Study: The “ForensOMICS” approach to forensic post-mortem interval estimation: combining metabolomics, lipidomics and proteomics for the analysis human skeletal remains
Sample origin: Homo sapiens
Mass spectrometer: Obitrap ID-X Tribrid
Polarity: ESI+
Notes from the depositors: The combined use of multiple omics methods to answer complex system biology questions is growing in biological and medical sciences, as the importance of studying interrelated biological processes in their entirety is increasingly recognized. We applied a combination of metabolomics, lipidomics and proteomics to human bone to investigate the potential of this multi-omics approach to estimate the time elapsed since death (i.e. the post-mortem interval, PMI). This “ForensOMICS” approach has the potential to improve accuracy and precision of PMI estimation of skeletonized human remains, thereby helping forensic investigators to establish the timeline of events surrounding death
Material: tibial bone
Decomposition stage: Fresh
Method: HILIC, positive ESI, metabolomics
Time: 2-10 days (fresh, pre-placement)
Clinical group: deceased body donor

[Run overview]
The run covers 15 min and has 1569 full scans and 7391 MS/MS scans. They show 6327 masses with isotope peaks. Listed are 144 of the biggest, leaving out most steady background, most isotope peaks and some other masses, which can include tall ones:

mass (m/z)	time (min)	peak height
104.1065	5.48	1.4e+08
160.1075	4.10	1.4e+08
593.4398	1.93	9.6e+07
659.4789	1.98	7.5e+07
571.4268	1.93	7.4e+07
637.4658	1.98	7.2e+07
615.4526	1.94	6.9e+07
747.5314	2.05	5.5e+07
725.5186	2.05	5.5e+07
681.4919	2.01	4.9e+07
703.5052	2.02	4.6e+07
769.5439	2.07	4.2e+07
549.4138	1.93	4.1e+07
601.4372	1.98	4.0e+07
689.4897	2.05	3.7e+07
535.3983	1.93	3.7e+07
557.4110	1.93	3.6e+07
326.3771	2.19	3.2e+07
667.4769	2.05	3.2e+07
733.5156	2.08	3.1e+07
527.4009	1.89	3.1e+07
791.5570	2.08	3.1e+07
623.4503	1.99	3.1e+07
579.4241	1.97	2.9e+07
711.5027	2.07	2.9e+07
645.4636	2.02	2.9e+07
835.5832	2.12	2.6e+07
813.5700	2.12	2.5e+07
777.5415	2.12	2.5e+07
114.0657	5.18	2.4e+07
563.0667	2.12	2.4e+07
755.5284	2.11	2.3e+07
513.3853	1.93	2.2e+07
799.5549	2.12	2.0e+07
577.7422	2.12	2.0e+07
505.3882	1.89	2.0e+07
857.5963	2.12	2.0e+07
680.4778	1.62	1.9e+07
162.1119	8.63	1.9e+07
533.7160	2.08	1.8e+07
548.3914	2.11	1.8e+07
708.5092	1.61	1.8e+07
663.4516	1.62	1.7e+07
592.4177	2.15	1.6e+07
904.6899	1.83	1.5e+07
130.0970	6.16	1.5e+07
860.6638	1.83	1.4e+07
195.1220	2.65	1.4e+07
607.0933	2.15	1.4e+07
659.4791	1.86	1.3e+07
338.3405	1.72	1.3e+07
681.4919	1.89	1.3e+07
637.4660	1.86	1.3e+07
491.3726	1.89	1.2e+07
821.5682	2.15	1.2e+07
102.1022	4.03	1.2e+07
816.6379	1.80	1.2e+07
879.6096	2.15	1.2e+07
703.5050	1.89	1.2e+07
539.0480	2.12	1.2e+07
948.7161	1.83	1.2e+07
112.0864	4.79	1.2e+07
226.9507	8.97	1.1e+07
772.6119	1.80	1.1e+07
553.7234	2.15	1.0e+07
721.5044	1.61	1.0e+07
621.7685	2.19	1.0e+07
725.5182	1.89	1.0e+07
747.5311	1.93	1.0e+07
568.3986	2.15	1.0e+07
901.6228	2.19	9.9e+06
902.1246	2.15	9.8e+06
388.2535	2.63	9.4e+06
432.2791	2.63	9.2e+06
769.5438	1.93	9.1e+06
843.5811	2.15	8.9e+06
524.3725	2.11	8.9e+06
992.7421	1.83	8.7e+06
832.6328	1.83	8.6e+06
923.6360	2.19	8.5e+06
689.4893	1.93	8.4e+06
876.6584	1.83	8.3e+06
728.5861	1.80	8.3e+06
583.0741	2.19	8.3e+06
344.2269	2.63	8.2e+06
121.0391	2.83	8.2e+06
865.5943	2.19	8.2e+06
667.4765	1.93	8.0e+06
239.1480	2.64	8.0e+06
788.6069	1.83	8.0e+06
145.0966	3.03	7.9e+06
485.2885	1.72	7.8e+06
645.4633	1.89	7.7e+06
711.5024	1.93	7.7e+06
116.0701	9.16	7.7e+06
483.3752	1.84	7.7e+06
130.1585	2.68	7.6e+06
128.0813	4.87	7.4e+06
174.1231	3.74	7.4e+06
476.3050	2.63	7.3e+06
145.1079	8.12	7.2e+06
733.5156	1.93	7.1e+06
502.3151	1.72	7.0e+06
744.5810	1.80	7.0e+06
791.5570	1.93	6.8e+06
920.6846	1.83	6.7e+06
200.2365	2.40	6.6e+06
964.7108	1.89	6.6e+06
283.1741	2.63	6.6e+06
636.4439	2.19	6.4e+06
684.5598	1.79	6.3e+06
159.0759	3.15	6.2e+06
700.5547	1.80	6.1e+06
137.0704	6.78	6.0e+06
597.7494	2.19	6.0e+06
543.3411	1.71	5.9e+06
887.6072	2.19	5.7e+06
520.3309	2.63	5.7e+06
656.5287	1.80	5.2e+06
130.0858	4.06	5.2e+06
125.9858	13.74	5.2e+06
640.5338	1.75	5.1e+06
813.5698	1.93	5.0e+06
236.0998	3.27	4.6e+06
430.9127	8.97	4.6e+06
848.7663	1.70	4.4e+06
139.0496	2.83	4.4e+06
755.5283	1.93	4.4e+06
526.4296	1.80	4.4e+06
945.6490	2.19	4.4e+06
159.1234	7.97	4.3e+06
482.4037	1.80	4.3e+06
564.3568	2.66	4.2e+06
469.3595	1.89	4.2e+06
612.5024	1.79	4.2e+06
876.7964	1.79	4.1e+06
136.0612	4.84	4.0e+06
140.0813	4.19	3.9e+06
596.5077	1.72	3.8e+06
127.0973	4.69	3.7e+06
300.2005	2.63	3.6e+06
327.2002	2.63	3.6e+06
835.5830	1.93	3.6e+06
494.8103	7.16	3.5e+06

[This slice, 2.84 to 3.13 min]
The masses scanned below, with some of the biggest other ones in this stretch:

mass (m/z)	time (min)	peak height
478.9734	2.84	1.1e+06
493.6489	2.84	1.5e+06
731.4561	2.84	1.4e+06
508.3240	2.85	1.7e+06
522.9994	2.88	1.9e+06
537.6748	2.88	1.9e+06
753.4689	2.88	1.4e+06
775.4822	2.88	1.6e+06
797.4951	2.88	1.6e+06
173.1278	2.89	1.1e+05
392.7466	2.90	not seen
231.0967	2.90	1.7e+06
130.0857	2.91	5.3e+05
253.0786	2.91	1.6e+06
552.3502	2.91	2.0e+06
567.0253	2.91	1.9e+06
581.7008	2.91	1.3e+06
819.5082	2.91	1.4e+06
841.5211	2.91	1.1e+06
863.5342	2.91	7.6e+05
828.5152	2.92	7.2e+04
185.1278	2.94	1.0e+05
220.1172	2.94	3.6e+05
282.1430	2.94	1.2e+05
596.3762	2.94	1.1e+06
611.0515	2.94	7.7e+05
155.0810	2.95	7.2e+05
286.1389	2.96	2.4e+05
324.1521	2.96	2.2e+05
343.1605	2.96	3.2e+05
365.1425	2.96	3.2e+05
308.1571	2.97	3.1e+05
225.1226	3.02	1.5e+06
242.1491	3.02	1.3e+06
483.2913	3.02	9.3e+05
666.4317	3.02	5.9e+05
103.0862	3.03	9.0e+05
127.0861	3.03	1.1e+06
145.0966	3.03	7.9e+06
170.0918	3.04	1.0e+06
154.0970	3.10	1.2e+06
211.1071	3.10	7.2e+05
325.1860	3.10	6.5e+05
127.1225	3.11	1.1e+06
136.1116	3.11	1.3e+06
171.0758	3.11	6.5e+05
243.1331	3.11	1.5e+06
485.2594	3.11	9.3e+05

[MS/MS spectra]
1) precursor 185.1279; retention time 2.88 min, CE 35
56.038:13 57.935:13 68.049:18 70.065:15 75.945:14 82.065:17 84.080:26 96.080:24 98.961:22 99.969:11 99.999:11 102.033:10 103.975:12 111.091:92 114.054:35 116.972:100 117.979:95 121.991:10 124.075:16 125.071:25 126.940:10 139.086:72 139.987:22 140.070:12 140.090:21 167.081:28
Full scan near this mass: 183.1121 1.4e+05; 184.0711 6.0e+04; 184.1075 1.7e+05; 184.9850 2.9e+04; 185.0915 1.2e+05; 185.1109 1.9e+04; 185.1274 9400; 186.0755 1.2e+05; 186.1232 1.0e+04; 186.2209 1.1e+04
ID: Tentative composition C9H17N2O2+. This scan alone may not settle the call. The spectrum may be mixed.

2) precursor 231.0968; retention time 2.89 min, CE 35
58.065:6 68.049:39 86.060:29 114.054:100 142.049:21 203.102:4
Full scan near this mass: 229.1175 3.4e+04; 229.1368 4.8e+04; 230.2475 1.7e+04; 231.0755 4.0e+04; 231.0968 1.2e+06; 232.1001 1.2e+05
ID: Ion C9H15N2O5+, likely [M+H]+ of C9H14N2O5; structure open. Class: Carboxylic acids and derivatives.
Fragment ions: 58.065 C3H8N+ | 68.049 C4H6N+ | 86.060 C4H8NO+ | 114.054 C5H8NO2+ | 142.049 C6H8NO3+ (loss of C3H7NO2) | 203.102 C8H15N2O4+ (loss of CO)
Structure candidates for C9H14N2O5 [M+H]+, most likely first: COC(=O)CNC(=O)C1CC(O)CN1C=O (in silico) 0.15 | CC(NC(=O)C1CC(O)CN1C=O)C(=O)O (in silico) 0.03 | not listed 0.82

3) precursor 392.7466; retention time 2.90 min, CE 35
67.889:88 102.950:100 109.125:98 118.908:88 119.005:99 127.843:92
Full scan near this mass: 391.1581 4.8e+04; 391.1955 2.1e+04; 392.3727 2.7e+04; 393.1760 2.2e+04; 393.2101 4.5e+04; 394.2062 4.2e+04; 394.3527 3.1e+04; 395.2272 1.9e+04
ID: Reads as inorganic or metal-containing ion.

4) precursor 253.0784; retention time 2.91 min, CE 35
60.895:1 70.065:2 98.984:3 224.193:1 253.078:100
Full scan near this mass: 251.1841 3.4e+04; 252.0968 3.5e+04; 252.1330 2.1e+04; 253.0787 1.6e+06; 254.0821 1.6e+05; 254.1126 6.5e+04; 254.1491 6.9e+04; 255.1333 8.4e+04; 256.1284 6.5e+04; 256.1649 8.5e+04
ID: Elutes with scan 2, and together they fit one molecule, C9H14N2O5, as [M+H]+ there and [M+Na]+ here. The ion is then C9H14N2NaO5+.
Fragment ions: 70.065 C4H8N+ | 253.078 C9H14N2NaO5+ precursor

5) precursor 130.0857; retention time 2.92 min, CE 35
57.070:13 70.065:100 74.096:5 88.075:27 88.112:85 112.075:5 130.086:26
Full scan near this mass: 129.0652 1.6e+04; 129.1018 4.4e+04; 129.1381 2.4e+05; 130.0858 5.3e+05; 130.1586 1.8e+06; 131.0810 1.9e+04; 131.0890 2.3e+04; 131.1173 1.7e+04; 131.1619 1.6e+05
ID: Ion C6H12NO2+, likely [M+H]+ of C6H11NO2; structure open.
Fragment ions: 57.070 C4H9+ (loss of C2H3NO2) | 70.065 C4H8N+ (loss of C2H4O2) | 74.096 C4H12N+ (loss of C2O2) | 88.075 C4H10NO+ (loss of C2H2O) | 112.075 C6H10NO+ (loss of H2O) | 130.086 C6H12NO2+ precursor

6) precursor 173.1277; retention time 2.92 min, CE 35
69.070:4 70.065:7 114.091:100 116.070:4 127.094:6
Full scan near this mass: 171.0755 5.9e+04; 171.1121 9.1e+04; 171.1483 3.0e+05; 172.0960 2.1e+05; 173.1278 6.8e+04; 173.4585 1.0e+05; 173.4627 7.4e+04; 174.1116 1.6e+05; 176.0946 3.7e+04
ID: Ion C8H17N2O2+, likely [M+H]+ of C8H16N2O2; structure open.
Fragment ions: 69.070 C5H9+ | 70.065 C4H8N+ | 114.091 C6H12NO+ (loss of C2H5NO) | 116.070 C5H10NO2+ (loss of C3H7N)

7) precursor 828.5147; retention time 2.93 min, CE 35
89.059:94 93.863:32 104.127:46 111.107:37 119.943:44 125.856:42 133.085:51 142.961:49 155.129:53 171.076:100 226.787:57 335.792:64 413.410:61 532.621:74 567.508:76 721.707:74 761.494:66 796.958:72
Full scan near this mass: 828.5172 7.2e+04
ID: Tentative composition C36H78NO19+. This scan alone may not settle the call. Much of the strong signal is not assigned to this ion.

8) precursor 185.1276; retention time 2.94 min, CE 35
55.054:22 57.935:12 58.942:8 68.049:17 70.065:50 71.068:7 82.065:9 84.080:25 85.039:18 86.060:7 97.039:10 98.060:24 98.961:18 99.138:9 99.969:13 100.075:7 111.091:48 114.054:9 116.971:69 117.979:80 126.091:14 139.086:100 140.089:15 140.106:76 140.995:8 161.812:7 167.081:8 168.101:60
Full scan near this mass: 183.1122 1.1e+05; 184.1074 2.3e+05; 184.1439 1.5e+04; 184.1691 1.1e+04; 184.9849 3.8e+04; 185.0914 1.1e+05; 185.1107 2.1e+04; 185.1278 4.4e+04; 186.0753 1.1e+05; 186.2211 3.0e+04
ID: Tentative composition C9H17N2O2+. The spectrum may be mixed.
Fragment ions: 55.054 C4H7+ | 68.049 C4H6N+ | 70.065 C4H8N+ | 82.065 C5H8N+ | 84.080 C5H10N+ | 85.039 C3H5N2O+ | 86.060 C4H8NO+ (loss of C5H9NO) | 97.039 C4H5N2O+ (loss of C5H12O) | 98.060 C5H8NO+ (loss of C4H9NO) | 100.075 C5H10NO+ (loss of C4H7NO) | 111.091 C6H11N2+ (loss of C3H6O2) | 114.054 C5H8NO2+ (loss of C4H9N) | 126.091 C7H12NO+ (loss of C2H5NO) | 139.086 C7H11N2O+ (loss of C2H6O) | 140.106 C8H14NO+ (loss of CH3NO) | 168.101 C9H14NO2+ (loss of NH3)

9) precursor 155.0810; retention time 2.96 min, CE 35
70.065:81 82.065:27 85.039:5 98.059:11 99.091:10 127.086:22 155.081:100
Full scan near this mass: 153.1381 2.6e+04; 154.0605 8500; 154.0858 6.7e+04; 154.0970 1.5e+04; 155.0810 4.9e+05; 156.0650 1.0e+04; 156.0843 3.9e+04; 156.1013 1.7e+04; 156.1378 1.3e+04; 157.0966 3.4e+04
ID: [M+H]+ of C7H10N2O2; probably Cyclo-prolylglycine, O=C1NCC(=O)N2CCCC12 or a near isomer.
Fragment ions: 70.065 C4H8N+ (loss of C3H3NO2) | 82.065 C5H8N+ (loss of C2H3NO2) | 85.039 C3H5N2O+ (loss of C4H6O) | 98.059 C5H8NO+ (loss of C2H3NO) | 99.091 C5H11N2+ (loss of C2O2) | 127.086 C6H11N2O+ (loss of CO) | 155.081 C7H11N2O2+ precursor
Structure candidates for C7H10N2O2 [M+H]+, most likely first: Cyclo-prolylglycine, O=C1NCC(=O)N2CCCC12 0.46 | not listed 0.54

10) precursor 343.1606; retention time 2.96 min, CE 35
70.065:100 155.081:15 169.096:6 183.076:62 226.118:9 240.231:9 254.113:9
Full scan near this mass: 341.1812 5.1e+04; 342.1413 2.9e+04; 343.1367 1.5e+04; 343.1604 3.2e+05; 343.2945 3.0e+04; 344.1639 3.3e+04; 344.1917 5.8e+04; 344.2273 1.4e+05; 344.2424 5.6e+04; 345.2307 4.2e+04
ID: Composition C14H23N4O6+; not identified further.
Fragment ions: 70.065 C4H8N+ | 155.081 C7H11N2O2+ | 169.096 C8H13N2O2+ | 183.076 C8H11N2O3+ | 226.118 C10H16N3O3+ | 254.113 C11H16N3O4+ (loss of C3H7NO2)

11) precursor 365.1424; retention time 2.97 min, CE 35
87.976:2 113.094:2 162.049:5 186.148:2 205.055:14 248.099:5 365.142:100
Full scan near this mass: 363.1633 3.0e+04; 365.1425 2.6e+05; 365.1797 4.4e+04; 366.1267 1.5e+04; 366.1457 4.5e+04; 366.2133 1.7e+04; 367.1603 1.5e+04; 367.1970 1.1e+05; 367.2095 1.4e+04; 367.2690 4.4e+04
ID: Ion C14H22N4NaO6+, likely [M+Na]+ of C14H22N4O6; structure open. Another ion of the same compound would help confirm this.
Fragment ions: 162.049 C4H8N3O4+ | 186.148 C10H20NO2+ | 248.099 C10H15N3NaO3+ | 365.142 C14H22N4NaO6+ precursor

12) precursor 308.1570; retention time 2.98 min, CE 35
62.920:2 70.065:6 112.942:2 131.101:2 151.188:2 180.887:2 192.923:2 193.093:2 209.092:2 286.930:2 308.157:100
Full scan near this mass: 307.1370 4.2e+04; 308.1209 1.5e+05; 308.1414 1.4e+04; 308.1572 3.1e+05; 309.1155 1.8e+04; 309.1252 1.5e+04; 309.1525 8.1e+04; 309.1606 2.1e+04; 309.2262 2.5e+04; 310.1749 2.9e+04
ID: Composition C13H23N3NaO4+; not identified further. Another ion of the same compound would help confirm this.

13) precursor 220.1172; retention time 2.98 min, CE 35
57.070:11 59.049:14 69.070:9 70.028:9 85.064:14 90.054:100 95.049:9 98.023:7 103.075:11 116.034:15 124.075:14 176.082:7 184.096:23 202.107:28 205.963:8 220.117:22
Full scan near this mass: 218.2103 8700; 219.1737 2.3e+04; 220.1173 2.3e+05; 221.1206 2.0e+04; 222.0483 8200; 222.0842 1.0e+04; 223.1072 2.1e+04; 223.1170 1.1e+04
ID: [M+H]+, C9H17NO5, OC(C(=O)NCCC(=O)O)C(C)(C)CO, pantothenic acid [level 2].
Fragment ions: 57.070 C4H9+ | 59.049 C3H7O+ | 69.070 C5H9+ | 70.028 C3H4NO+ | 85.064 C5H9O+ | 90.054 C3H8NO2+ | 95.049 C6H7O+ | 98.023 C4H4NO2+ | 103.075 C5H11O2+ (*C(O)C(C)(C)CO) | 116.034 C4H6NO3+ (*C(=O)NCCC(=O)O) | 124.075 C7H10NO+ | 184.096 C9H14NO3+ (loss of 2 H2O) | 202.107 C9H16NO4+ (loss of H2O) | 220.117 C9H18NO5+ precursor

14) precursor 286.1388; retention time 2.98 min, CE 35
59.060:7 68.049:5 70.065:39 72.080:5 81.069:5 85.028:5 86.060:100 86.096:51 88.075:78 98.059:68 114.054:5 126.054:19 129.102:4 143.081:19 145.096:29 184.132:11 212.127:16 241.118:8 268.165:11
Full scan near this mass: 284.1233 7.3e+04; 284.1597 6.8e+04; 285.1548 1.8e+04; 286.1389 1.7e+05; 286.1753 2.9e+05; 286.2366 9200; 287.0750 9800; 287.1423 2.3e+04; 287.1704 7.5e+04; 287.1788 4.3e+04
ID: Tentative composition C12H20N3O5+. The spectrum may be mixed.
Fragment ions: 59.060 C2H7N2+ | 68.049 C4H6N+ | 70.065 C4H8N+ | 72.080 C4H10N+ | 81.069 C6H9+ | 85.028 C4H5O2+ | 86.060 C4H8NO+ | 86.096 C5H12N+ | 88.075 C4H10NO+ | 98.059 C5H8NO+ | 114.054 C5H8NO2+ | 126.054 C6H8NO2+ | 129.102 C6H13N2O+ | 143.081 C6H11N2O2+ | 145.096 C6H13N2O2+ | 184.132 C10H18NO2+ | 212.127 C11H18NO3+ (loss of CH2N2O2) | 241.118 C11H17N2O4+ (loss of CH3NO)
Structure candidates for C12H19N3O5 [M+H]+, most likely first: Glycyl-prolyl-hydroxyproline, NCC(=O)N1CCCC1C(=O)N1CC(O)CC1C(=O)O 0.09 | NCC(=O)N1CC(O)CC1C(=O)N1CCCC1C(=O)O 0.03 | not listed 0.88

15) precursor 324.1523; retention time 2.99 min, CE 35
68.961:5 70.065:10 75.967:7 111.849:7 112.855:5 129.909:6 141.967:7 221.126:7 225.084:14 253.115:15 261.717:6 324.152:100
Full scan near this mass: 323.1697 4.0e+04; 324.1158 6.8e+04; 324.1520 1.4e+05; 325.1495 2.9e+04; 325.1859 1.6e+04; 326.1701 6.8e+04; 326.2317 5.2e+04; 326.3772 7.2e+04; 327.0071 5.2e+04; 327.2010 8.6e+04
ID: Tentative composition C13H23N3NaO5+. Another ion of the same compound would help confirm this.
Fragment ions: 70.065 C4H8N+ | 221.126 C10H18N2NaO2+ | 225.084 C8H14N2NaO4+ (loss of C5H9NO) | 253.115 C10H18N2NaO4+ (loss of C3H5NO) | 324.152 C13H23N3NaO5+ precursor

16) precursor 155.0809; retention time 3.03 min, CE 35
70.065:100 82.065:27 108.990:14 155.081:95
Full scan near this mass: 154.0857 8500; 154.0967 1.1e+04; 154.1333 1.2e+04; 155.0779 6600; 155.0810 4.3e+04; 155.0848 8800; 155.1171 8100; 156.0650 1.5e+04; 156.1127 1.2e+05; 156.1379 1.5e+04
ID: Ion C7H11N2O2+, likely [M+H]+ of C7H10N2O2; structure open.
Fragment ions: 70.065 C4H8N+ (loss of C3H3NO2) | 82.065 C5H8N+ (loss of C2H3NO2) | 155.081 C7H11N2O2+ precursor
Structure candidates for C7H10N2O2 [M+H]+, most likely first: Cyclo-prolylglycine, O=C1NCC(=O)N2CCCC12 0.24 | 3-propan-2-ylidenepiperazine-2,5-dione, CC(C)=C1NC(=O)CNC1=O 0.05 | not listed 0.71

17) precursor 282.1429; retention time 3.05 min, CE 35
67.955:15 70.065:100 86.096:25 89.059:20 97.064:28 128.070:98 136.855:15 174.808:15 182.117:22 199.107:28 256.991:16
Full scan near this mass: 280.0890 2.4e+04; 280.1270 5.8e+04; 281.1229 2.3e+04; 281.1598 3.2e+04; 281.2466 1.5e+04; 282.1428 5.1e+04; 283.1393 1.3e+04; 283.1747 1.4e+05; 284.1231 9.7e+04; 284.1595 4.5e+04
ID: Tentative composition C13H20N3O4+. Another ion of the same compound would help confirm this.
Fragment ions: 70.065 C4H8N+ | 86.096 C5H12N+ | 89.059 C4H9O2+ | 97.064 C6H9O+ | 128.070 C6H10NO2+ | 182.117 C10H16NO2+ | 199.107 C9H15N2O3+ (loss of C4H5NO)

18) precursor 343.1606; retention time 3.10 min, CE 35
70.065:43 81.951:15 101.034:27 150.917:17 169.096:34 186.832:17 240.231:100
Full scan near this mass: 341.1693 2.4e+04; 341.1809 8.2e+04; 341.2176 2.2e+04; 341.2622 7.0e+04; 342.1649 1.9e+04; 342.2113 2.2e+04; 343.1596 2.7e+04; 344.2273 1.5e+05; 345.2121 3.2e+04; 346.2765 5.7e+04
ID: Comes out with scan 11, and together they fit one molecule, C14H22N4O6, as [M+Na]+ there and [M+H]+ here. The ion is then C14H23N4O6+.

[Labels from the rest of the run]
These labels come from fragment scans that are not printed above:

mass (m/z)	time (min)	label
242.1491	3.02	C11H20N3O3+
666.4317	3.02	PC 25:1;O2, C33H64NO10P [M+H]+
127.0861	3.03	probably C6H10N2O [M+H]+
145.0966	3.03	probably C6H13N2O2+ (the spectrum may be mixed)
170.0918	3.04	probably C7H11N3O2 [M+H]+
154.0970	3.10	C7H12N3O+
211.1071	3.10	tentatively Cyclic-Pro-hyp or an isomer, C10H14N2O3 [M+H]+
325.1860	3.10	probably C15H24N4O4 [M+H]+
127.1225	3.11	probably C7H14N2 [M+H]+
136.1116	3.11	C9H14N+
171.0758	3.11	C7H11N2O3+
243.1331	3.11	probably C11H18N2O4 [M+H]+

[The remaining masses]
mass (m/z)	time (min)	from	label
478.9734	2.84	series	likely a PEG-type polymer or detergent, one of a series with steps of C2H4O
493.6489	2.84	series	likely a PEG-type polymer or detergent, one of a series with steps of C2H4O
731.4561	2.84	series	likely a PEG-type polymer or detergent, one of a series with steps of C2H4O
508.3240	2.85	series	likely a PEG-type polymer or detergent, one of a series with steps of C2H4O
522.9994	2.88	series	likely a PEG-type polymer or detergent, one of a series with steps of C2H4O
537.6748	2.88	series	likely a PEG-type polymer or detergent, one of a series with steps of C2H4O
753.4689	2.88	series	likely a PEG-type polymer or detergent, one of a series with steps of C2H4O
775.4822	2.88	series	likely a PEG-type polymer or detergent, one of a series with steps of C2H4O
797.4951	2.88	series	likely a PEG-type polymer or detergent, one of a series with steps of C2H4O
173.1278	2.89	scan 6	probably C8H16N2O2 [M+H]+
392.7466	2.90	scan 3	probably an inorganic or metal-containing ion (not in the survey scan, so doubtful)
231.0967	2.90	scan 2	probably C9H14N2O5 [M+H]+
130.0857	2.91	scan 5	probably C6H11NO2 [M+H]+
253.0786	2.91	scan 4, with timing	probably [M+Na]+ of the molecule that gives 231.0967 (C9H14N2O5)
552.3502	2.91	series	likely a PEG-type polymer or detergent, one of a series with steps of C2H4O
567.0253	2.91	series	likely a PEG-type polymer or detergent, one of a series with steps of C2H4O
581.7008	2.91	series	likely a PEG-type polymer or detergent, one of a series with steps of C2H4O
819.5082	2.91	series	likely a PEG-type polymer or detergent, one of a series with steps of C2H4O
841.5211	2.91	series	likely a PEG-type polymer or detergent, one of a series with steps of C2H4O
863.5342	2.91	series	likely a PEG-type polymer or detergent, one of a series with steps of C2H4O
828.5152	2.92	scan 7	tentatively C36H78NO19+ (the spectrum may be mixed)
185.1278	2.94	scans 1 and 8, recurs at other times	tentatively C9H17N2O2+ (the spectrum may be mixed) (perhaps background, or a peak's tail)
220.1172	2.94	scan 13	putatively pantothenic acid, C9H17NO5 [M+H]+
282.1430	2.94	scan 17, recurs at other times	tentatively C13H20N3O4+ (perhaps background, or a peak's tail)
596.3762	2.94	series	likely a PEG-type polymer or detergent, one of a series with steps of C2H4O
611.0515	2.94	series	likely a PEG-type polymer or detergent, one of a series with steps of C2H4O
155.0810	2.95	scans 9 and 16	likely Cyclo-prolylglycine or an isomer, C7H10N2O2 [M+H]+
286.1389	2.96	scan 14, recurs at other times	tentatively C12H20N3O5+ (the spectrum may be mixed) (perhaps background, or a peak's tail)
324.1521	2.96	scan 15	tentatively C13H23N3NaO5+
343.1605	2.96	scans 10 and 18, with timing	probably [M+H]+ of the molecule that gives 365.1425 (C14H22N4O6)
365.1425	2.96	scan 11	probably C14H22N4O6 [M+Na]+
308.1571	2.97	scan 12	probably C13H23N3NaO4+
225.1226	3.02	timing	probably [M+H-NH3]+ of the molecule that gives 242.1491 (C11H19N3O3)
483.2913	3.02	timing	probably [2M+H]+ of the molecule that gives 242.1491 (C11H19N3O3)
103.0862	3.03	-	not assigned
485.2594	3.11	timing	probably [2M+H]+ of the molecule that gives 243.1331 (C11H18N2O4)

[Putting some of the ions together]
- At 2.90 min, 2 masses probably come from one molecule, C9H14N2O5: 231.0967 [M+H]+ and 253.0786 [M+Na]+.
- At 2.96 min, 2 masses probably come from one molecule, C14H22N4O6: 365.1425 [M+Na]+ and 343.1605 [M+H]+.
- At 3.02 min, 3 masses probably come from one molecule, C11H19N3O3: 242.1491 [M+H]+, 483.2913 [2M+H]+ and 225.1226 [M+H-NH3]+.
- At 3.11 min, 2 masses probably come from one molecule, C11H18N2O4: 243.1331 [M+H]+ and 485.2594 [2M+H]+.